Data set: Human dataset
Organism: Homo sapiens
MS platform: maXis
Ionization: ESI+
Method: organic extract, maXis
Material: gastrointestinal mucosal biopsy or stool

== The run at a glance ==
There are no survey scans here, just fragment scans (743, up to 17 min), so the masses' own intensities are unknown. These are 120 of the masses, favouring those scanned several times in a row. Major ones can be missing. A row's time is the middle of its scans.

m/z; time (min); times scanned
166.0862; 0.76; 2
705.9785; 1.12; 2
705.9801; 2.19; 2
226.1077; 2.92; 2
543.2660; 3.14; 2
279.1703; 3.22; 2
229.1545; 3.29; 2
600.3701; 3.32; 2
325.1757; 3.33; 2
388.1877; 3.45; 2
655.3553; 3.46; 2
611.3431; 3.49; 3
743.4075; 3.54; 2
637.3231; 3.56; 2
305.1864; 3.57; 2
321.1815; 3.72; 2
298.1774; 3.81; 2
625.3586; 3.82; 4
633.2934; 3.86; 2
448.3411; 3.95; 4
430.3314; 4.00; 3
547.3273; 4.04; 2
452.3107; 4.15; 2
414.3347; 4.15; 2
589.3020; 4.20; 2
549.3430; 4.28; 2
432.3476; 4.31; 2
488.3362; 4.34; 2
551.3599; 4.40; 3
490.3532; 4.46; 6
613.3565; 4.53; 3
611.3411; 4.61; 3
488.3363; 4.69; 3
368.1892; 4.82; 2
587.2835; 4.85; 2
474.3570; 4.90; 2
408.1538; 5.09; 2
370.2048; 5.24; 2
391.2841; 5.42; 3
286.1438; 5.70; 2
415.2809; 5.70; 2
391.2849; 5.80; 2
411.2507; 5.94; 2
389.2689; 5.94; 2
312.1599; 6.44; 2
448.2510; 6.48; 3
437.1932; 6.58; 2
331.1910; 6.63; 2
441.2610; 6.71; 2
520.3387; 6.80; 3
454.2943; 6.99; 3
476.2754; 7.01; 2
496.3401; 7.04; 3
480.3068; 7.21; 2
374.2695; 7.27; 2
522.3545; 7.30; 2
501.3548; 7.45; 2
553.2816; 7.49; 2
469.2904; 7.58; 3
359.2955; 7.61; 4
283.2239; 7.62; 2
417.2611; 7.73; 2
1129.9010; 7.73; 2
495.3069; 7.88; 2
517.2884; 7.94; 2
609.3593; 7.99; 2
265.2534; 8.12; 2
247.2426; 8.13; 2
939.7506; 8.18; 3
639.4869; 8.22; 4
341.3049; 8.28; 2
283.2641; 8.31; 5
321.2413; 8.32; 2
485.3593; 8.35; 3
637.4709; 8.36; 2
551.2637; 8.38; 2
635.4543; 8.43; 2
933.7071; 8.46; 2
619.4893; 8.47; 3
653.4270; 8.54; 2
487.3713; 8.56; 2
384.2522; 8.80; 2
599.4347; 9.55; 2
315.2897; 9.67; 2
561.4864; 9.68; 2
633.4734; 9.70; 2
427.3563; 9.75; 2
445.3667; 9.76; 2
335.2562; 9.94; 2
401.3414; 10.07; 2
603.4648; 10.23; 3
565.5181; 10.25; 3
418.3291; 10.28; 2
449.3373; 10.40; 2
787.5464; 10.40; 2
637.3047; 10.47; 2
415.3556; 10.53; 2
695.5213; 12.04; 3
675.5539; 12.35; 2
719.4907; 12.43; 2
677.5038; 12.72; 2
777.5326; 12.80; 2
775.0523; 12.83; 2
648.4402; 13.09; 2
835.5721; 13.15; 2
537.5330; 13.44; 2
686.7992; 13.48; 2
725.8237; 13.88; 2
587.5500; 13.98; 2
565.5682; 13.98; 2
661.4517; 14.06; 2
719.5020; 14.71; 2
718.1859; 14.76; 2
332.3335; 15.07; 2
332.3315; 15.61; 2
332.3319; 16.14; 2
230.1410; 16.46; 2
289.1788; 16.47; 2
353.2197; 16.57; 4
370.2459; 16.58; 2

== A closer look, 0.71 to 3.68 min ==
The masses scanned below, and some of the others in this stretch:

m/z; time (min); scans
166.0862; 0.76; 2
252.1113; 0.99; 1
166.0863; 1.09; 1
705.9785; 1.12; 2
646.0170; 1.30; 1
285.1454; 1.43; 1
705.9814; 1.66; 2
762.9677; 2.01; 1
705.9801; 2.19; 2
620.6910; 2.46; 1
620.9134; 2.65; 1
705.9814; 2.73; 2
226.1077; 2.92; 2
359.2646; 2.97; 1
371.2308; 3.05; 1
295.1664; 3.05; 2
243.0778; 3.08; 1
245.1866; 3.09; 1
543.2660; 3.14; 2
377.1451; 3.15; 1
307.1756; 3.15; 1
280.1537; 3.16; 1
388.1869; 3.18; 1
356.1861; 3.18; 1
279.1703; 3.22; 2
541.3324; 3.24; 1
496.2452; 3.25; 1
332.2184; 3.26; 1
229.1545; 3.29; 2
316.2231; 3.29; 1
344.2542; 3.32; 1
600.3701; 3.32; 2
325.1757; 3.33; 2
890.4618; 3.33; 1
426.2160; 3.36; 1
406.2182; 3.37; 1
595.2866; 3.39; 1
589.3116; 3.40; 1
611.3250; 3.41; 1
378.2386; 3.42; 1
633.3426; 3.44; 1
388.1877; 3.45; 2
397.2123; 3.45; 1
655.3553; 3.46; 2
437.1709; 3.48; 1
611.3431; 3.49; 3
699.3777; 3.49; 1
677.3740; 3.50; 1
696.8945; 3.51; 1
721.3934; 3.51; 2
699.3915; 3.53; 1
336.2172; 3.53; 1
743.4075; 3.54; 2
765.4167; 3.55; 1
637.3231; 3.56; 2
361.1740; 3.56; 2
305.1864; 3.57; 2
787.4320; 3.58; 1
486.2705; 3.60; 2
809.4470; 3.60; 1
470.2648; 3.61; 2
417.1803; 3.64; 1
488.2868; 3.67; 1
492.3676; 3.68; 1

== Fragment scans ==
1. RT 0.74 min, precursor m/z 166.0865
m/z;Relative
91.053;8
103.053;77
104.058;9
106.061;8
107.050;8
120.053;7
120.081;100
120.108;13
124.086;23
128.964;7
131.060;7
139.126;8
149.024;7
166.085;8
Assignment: Likely formula C9H11NO2 ([M+H]+, ion C9H12NO2+).
Assigned peaks:
- 91.053 C7H7+
- 103.053 C8H7+
- 107.050 C7H7O+
- 120.081 C8H10N+
- 166.085 C9H12NO2+ (precursor)

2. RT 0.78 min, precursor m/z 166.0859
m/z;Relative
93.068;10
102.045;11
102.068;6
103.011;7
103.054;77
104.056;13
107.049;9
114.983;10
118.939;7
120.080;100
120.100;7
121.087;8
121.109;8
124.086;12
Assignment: Likely formula C9H11NO2 ([M+H]+, ion C9H12NO2+).
Assigned peaks:
- 103.054 C8H7+
- 107.049 C7H7O+
- 120.080 C8H10N+
Possible structures for C9H11NO2 [M+H]+ (probability):
- Phenylalanine, NC(Cc1ccccc1)C(=O)O, p=23%
- not listed, p=77%

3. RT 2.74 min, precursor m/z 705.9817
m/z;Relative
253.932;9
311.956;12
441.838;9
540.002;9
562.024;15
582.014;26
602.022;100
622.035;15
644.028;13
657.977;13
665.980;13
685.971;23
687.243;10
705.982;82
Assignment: Mass differences fit HF to 685.971, CH4S to 657.977.

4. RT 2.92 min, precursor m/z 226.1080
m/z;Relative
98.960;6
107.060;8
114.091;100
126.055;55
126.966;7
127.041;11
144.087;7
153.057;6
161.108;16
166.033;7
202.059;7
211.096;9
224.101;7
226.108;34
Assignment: Likely formula C11H15NO4 ([M+H]+, ion C11H16NO4+). This scan alone may not settle the call.
Assigned peaks:
- 114.091 C6H12NO+
- 126.055 C6H8NO2+

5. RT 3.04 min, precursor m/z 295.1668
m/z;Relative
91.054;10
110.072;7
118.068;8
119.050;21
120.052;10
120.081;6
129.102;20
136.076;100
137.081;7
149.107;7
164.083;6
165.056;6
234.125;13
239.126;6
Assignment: Ion formula probably C15H23N2O4+.
Assigned peaks:
- 91.054 C7H7+
- 119.050 C8H7O+
- 120.081 C8H10N+
- 129.102 C6H13N2O+
- 136.076 C8H10NO+
- 149.107 C9H13N2+
- 239.126 C13H19O4+

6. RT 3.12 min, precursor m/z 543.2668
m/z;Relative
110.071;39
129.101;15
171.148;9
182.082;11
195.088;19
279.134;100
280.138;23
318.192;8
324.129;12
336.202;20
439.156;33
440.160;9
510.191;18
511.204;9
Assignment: Candidate ion formulas, none certain: C27H40N2NaO8+, score 0.09.

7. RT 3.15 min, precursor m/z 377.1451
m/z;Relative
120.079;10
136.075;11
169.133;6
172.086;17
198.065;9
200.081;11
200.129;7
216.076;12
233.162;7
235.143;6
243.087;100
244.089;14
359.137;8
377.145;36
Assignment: [M+H]+ of C17H20N4O6, probably Riboflavin, Cc1cc2nc3c(=O)[nH]c(=O)nc-3n(CC(O)C(O)C(O)CO)c2cc1C.
Assigned peaks:
- 136.075 C8H10NO+
- 169.133 C9H17N2O+
- 172.086 C10H10N3+
- 198.065 C11H8N3O+
- 200.081 C11H10N3O+
- 216.076 C11H10N3O2+
- 235.143 C13H19N2O2+
- 377.145 C17H21N4O6+ (precursor)
Possible structures for C17H20N4O6 [M+H]+ (probability):
- Riboflavin, Cc1cc2nc3c(=O)[nH]c(=O)nc-3n(CC(O)C(O)C(O)CO)c2cc1C, p=88%
- not listed, p=12%

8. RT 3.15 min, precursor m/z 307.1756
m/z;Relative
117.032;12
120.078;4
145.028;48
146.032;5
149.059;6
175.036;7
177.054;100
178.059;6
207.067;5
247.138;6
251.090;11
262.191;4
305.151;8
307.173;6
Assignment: [M+H]+ of C15H22N4O3, probably Feruloyl agmatine, COc1cc(C=CC(=O)NCCCCNC(=N)N)ccc1O.
Assigned peaks:
- 117.032 C8H5O+
- 145.028 C9H5O2+
- 149.059 C9H9O2+
- 177.054 C10H9O3+ feruloyl acylium
- 307.173 C15H23N4O3+ (precursor)
Possible structures for C15H22N4O3 [M+H]+ (probability):
- Feruloyl agmatine, COc1cc(C=CC(=O)NCCCCNC(=N)N)ccc1O, p=81%
- not listed, p=19%

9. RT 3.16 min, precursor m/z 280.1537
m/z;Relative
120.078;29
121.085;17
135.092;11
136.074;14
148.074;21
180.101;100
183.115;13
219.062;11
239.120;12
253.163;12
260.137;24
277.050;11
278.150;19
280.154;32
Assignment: Ion formula C15H22NO4+; adduct and structure open.
Assigned peaks:
- 121.085 C5H13O3+
- 136.074 C8H10NO+
- 148.074 C9H10NO+
- 180.101 C10H14NO2+

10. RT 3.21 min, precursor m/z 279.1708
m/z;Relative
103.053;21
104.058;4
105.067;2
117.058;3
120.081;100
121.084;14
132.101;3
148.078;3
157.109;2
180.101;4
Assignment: Tentatively 2-[[(2S)-2-amino-3-phenylpropanoyl]amino]hexanoic acid, CCCCC(NC(=O)C(N)Cc1ccccc1)C(=O)O or a related isomer (C15H22N2O3, [M+H]+).
Assigned peaks:
- 103.053 C8H7+
- 120.081 C8H10N+
- 180.101 C10H14NO2+

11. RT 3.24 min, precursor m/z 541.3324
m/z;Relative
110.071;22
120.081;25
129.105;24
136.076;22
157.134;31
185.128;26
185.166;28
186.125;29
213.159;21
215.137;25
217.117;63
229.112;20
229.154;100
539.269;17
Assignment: Ion formula probably C25H45N6O7+. The call may need more than this one scan.
Assigned peaks:
- 110.071 C5H8N3+
- 120.081 C8H10N+
- 136.076 C8H10NO+
- 157.134 C8H17N2O+
- 185.128 C9H17N2O2+
- 185.166 C10H21N2O+
- 213.159 C11H21N2O2+
- 215.137 C10H19N2O3+
- 229.112 C5H17N4O6+
- 229.154 C11H21N2O3+

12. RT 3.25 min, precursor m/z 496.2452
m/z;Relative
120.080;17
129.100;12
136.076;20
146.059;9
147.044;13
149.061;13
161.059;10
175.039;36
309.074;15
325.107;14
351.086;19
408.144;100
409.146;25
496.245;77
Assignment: Small ions: 136.076 C8H10NO+, 120.080 C8H10N+. Often a marker: 136.076 (tyrosine immonium), 120.080 (phenylalanine immonium); isomers are possible.

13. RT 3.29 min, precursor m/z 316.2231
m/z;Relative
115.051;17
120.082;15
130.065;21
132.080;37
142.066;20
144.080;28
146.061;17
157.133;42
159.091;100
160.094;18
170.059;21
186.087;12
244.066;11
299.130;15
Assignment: Candidate ion formulas, none certain: C15H30N3O4+, score 0.10.

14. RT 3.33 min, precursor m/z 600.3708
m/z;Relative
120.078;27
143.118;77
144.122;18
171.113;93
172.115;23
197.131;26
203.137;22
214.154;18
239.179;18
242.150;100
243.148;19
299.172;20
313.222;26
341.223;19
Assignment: Likely formula C27H49N7O8 ([M+H]+, ion C27H50N7O8+). This scan alone may not settle the call.
Assigned peaks:
- 143.118 C7H15N2O+
- 171.113 C8H15N2O2+
- 197.131 C15H17+
- 214.154 C10H20N3O2+
- 239.179 C18H23+
- 242.150 C11H20N3O3+
- 243.148 C15H19N2O+
- 313.222 C15H29N4O3+

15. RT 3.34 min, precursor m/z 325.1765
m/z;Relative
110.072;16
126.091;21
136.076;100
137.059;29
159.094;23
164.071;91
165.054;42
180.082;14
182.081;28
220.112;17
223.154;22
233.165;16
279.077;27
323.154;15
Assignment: Ion formula probably C16H25N2O5+. The call may need more than this one scan.
Assigned peaks:
- 126.091 C7H12NO+
- 136.076 C8H10NO+
- 137.059 C8H9O2+
- 164.071 C9H10NO2+
- 165.054 C9H9O3+
- 182.081 C9H12NO3+
- 233.165 C14H21N2O+

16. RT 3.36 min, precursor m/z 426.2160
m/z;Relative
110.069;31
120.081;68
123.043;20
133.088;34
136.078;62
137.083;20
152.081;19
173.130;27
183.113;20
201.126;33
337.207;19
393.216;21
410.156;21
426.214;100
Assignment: Small ions: 120.081 C8H10N+. Often a marker: 120.081 (phenylalanine immonium); isomers are possible.

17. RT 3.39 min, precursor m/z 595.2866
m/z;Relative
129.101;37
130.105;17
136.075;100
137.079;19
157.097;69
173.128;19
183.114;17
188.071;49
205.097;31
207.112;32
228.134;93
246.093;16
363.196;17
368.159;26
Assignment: Likely formula C30H38N6O7 ([M+H]+, ion C30H39N6O7+).
Assigned peaks:
- 129.101 C6H13N2O+
- 136.075 C8H10NO+
- 157.097 C7H13N2O2+
- 173.128 C8H17N2O2+
- 188.071 C11H10NO2+
- 205.097 C11H13N2O2+
- 207.112 C11H15N2O2+
- 228.134 C10H18N3O3+
- 368.159 C20H22N3O4+

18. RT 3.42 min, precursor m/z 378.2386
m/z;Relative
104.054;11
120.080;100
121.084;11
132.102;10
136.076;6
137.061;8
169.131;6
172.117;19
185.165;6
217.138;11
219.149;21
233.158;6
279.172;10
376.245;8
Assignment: Likely formula C20H31N3O4 ([M+H]+, ion C20H32N3O4+).
Assigned peaks:
- 120.080 C8H10N+
- 132.102 C6H14NO2+
- 136.076 C8H10NO+
- 185.165 C10H21N2O+
- 219.149 C13H19N2O+
Possible structures for C20H31N3O4 [M+H]+ (probability):
- Phe-Val-Ile, CCC(C)C(NC(=O)C(NC(=O)C(N)Cc1ccccc1)C(C)C)C(=O)O, p=22%
- Val-Phe-Ile, CCC(C)C(NC(=O)C(Cc1ccccc1)NC(=O)C(N)C(C)C)C(=O)O, p=10%
- Phe-Ile-Val, CCC(C)C(NC(=O)C(N)Cc1ccccc1)C(=O)NC(C(=O)O)C(C)C, p=6%
- not listed, p=62%

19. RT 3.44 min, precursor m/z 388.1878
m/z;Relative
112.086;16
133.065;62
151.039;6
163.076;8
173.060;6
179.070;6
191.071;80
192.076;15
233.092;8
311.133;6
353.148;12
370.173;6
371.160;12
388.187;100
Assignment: Likely formula C20H25N3O5 ([M+H]+, ion C20H26N3O5+).
Assigned peaks:
- 112.086 C5H10N3+
- 133.065 C9H9O+
- 151.039 C8H7O3+
- 163.076 C10H11O2+
- 173.060 C11H9O2+
- 179.070 C10H11O3+
- 191.071 C11H11O3+
- 233.092 C12H13N2O3+
- 353.148 C20H21N2O4+
- 370.173 C20H24N3O4+
- 371.160 C20H23N2O5+
- 388.187 C20H26N3O5+ (precursor)

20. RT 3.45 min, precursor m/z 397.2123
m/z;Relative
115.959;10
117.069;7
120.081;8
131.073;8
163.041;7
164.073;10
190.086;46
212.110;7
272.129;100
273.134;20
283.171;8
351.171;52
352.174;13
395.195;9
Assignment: Likely formula C23H28N2O4 ([M+H]+, ion C23H29N2O4+).
Assigned peaks:
- 117.069 C9H9+
- 120.081 C8H10N+
- 190.086 C11H12NO2+
- 272.129 C16H18NO3+
- 351.171 C21H23N2O3+

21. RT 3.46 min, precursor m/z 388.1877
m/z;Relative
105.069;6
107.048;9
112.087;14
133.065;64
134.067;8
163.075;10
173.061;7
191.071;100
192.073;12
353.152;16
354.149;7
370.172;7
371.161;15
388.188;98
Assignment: Likely formula C20H25N3O5 ([M+H]+, ion C20H26N3O5+).
Assigned peaks:
- 105.069 C8H9+
- 107.048 C7H7O+
- 112.087 C5H10N3+
- 133.065 C9H9O+
- 163.075 C10H11O2+
- 191.071 C11H11O3+
- 370.172 C20H24N3O4+
- 371.161 C20H23N2O5+
- 388.188 C20H26N3O5+ (precursor)

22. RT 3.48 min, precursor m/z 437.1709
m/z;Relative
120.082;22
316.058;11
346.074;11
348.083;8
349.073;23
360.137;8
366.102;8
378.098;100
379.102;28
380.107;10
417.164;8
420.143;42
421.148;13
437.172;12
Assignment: Mass differences fit NH3 to 420.143, C3H9N to 378.098.

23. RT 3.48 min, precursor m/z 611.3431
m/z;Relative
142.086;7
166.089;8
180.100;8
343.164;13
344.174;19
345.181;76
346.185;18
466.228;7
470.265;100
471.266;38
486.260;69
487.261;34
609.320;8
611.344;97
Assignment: Likely formula C33H46N4O7 ([M+H]+, ion C33H47N4O7+). This scan alone may not settle the call.
Assigned peaks:
- 142.086 C7H12NO2+
- 343.164 C19H23N2O4+
- 344.174 C22H22N3O+
- 466.228 C26H32N3O5+
- 611.344 C33H47N4O7+ (precursor)
Possible structures for C33H46N4O7 [M+H]+ (probability):
- CCC1C(C=C2NC(Cc3[nH]c(CC4NC(=O)C(C(C)O)=C4C)c(C)c3CCC(=O)O)=C(CCC(=O)O)C2C)NC(=O)C1C, p=5%
- CC=C1C(O)NC(Cc2[nH]c(C=c3[nH]c(=C(O)C4NC(=O)C(C)C4CC)c(C)c3CCC(=O)O)c(CCC(=O)O)c2C)C1C, p=5%
- not listed, p=90%

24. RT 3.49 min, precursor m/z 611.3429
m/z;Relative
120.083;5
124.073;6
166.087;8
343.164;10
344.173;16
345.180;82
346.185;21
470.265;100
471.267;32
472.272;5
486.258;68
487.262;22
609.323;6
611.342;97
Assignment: Likely formula C33H46N4O7 ([M+H]+, ion C33H47N4O7+). Class: Tetrapyrroles and derivatives. This scan alone may not settle the call.
Assigned peaks:
- 166.087 C9H12NO2+
- 343.164 C19H23N2O4+
- 344.173 C22H22N3O+
- 345.180 C19H25N2O4+
- 611.342 C33H47N4O7+ (precursor)
Possible structures for C33H46N4O7 [M+H]+ (probability):
- CCC1C(C=C2NC(Cc3[nH]c(CC4NC(=O)C(C(C)O)=C4C)c(C)c3CCC(=O)O)=C(CCC(=O)O)C2C)NC(=O)C1C, p=5%
- CC=C1C(O)NC(Cc2[nH]c(C=c3[nH]c(=C(O)C4NC(=O)C(C)C4CC)c(C)c3CCC(=O)O)c(CCC(=O)O)c2C)C1C, p=5%
- not listed, p=90%

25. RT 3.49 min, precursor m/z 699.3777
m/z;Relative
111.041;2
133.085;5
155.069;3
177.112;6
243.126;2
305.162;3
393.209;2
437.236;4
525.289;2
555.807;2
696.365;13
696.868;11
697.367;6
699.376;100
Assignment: Ion formula probably C32H59O16+.

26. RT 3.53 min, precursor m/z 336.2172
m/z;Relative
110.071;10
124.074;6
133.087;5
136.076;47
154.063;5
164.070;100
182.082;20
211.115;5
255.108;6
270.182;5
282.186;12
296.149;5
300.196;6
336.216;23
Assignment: Likely formula C19H29NO4 ([M+H]+, ion C19H30NO4+).
Assigned peaks:
- 124.074 C7H10NO+
- 136.076 C8H10NO+
- 154.063 C11H8N+
- 164.070 C9H10NO2+
- 182.082 C9H12NO3+
- 282.186 C19H24NO+
- 300.196 C19H26NO2+
- 336.216 C19H30NO4+ (precursor)
Possible structures for C19H29NO4 [M+H]+ (probability):
- 2-(decanoylamino)-3-hydroxy-3-phenylpropanoic acid, CCCCCCCCCC(=O)NC(C(=O)O)C(O)c1ccccc1, p=35%
- not listed, p=65%

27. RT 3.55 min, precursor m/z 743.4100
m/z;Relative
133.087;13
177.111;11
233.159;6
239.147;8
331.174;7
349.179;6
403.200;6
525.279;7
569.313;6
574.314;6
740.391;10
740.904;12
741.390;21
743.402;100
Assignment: Unassigned.

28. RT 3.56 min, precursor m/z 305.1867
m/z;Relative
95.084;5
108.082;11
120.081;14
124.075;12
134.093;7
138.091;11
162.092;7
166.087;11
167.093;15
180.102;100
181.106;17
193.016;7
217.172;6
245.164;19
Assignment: Ion formula C17H25N2O3+; adduct and structure open. This scan alone may not settle the call.
Assigned peaks:
- 95.084 C7H11+
- 120.081 C8H10N+
- 124.075 C7H10NO+
- 138.091 C8H12NO+
- 162.092 C10H12NO+
- 166.087 C9H12NO2+
- 180.102 C10H14NO2+
- 245.164 C15H21N2O+

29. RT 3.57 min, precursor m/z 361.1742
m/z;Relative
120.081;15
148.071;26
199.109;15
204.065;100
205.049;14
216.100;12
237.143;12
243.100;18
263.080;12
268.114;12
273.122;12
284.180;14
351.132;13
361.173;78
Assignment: Small ions: 120.081 C8H10N+. Often a marker: 120.081 (phenylalanine immonium); isomers are possible.

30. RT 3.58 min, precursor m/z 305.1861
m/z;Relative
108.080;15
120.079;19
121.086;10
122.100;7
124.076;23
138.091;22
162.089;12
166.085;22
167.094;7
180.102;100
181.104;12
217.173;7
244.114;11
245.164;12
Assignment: Ion formula C17H25N2O3+; adduct and structure open.
Assigned peaks:
- 108.080 C7H10N+
- 121.086 C5H13O3+
- 124.076 C7H10NO+
- 138.091 C8H12NO+
- 166.085 C9H12NO2+
- 180.102 C10H14NO2+
- 245.164 C15H21N2O+

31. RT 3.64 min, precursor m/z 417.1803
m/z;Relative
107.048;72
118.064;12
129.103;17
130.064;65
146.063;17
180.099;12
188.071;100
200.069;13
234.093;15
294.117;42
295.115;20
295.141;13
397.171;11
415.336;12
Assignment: Small ions: 130.064 C9H8N+. Often a marker: 130.064 (indole methylene); isomers are possible.

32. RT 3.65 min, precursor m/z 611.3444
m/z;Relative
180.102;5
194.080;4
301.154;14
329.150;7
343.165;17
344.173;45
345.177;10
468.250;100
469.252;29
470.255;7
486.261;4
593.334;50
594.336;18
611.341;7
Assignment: Likely formula C33H46N4O7 ([M+H]+, ion C33H47N4O7+).
Assigned peaks:
- 180.102 C10H14NO2+
- 301.154 C17H21N2O3+
- 344.173 C22H22N3O+
- 593.334 C33H45N4O6+
- 611.341 C33H47N4O7+ (precursor)
Possible structures for C33H46N4O7 [M+H]+ (probability):
- CCC1C(C=C2NC(Cc3[nH]c(CC4NC(=O)C(C(C)O)=C4C)c(C)c3CCC(=O)O)=C(CCC(=O)O)C2C)NC(=O)C1C, p=6%
- CC=C1C(O)NC(Cc2[nH]c(C=c3[nH]c(=C(O)C4NC(=O)C(C)C4CC)c(C)c3CCC(=O)O)c(CCC(=O)O)c2C)C1C, p=6%
- not listed, p=88%

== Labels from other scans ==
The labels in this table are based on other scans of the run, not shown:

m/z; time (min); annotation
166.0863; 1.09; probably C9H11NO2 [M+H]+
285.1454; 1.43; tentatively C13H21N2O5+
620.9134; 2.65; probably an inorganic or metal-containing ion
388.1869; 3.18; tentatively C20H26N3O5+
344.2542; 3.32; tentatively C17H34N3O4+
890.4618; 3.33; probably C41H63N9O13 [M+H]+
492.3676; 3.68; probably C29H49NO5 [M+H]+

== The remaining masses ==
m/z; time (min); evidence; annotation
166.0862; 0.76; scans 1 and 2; probably C9H11NO2 [M+H]+
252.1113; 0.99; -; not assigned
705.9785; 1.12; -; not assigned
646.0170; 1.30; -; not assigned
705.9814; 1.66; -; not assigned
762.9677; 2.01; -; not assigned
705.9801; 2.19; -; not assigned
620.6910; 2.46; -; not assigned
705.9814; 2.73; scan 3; not assigned
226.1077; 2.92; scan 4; probably C11H15NO4 [M+H]+
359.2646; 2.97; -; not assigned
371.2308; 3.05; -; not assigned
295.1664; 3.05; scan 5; tentatively C15H23N2O4+
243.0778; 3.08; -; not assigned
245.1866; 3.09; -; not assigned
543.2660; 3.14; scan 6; not assigned
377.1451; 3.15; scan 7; likely Riboflavin, C17H20N4O6 [M+H]+
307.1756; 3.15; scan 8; likely Feruloyl agmatine, C15H22N4O3 [M+H]+
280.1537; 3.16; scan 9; C15H22NO4+
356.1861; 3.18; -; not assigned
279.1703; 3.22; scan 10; tentatively 2-[[(2S)-2-amino-3-phenylpropanoyl]amino]hexanoic acid or an isomer, C15H22N2O3 [M+H]+
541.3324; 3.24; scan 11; tentatively C25H45N6O7+
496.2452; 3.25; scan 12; not assigned
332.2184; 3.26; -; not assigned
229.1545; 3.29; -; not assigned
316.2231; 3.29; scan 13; not assigned
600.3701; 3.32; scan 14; probably C27H49N7O8 [M+H]+
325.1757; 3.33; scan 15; tentatively C16H25N2O5+
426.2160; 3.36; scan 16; not assigned
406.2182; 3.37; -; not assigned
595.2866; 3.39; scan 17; probably C30H38N6O7 [M+H]+
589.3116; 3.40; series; likely a PEG-type polymer or detergent, in a series 44.026 Da apart in neutral mass
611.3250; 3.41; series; likely a PEG-type polymer or detergent, in a series 44.026 Da apart in neutral mass
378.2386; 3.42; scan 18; probably C20H31N3O4 [M+H]+
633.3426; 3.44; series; likely a PEG-type polymer or detergent, in a series 44.026 Da apart in neutral mass
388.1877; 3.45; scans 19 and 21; probably C20H25N3O5 [M+H]+
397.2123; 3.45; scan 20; probably C23H28N2O4 [M+H]+
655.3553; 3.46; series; likely a PEG-type polymer or detergent, in a series 44.026 Da apart in neutral mass
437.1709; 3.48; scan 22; not assigned
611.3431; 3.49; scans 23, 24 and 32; probably C33H46N4O7 [M+H]+
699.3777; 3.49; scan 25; tentatively C32H59O16+, in a PEG-type series, so probably a contaminant
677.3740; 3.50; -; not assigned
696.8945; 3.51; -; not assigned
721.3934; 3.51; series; likely a PEG-type polymer or detergent, in a series 44.026 Da apart in neutral mass
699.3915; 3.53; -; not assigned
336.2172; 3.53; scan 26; probably C19H29NO4 [M+H]+
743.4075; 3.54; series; likely a PEG-type polymer or detergent, in a series 44.026 Da apart in neutral mass
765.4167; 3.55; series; likely a PEG-type polymer or detergent, in a series 44.026 Da apart in neutral mass
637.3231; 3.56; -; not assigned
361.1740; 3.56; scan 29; not assigned
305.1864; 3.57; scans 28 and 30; probably C17H25N2O3+
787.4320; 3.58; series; likely a PEG-type polymer or detergent, in a series 44.026 Da apart in neutral mass
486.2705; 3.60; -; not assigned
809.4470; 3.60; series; likely a PEG-type polymer or detergent, in a series 44.026 Da apart in neutral mass
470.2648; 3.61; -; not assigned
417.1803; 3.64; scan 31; not assigned
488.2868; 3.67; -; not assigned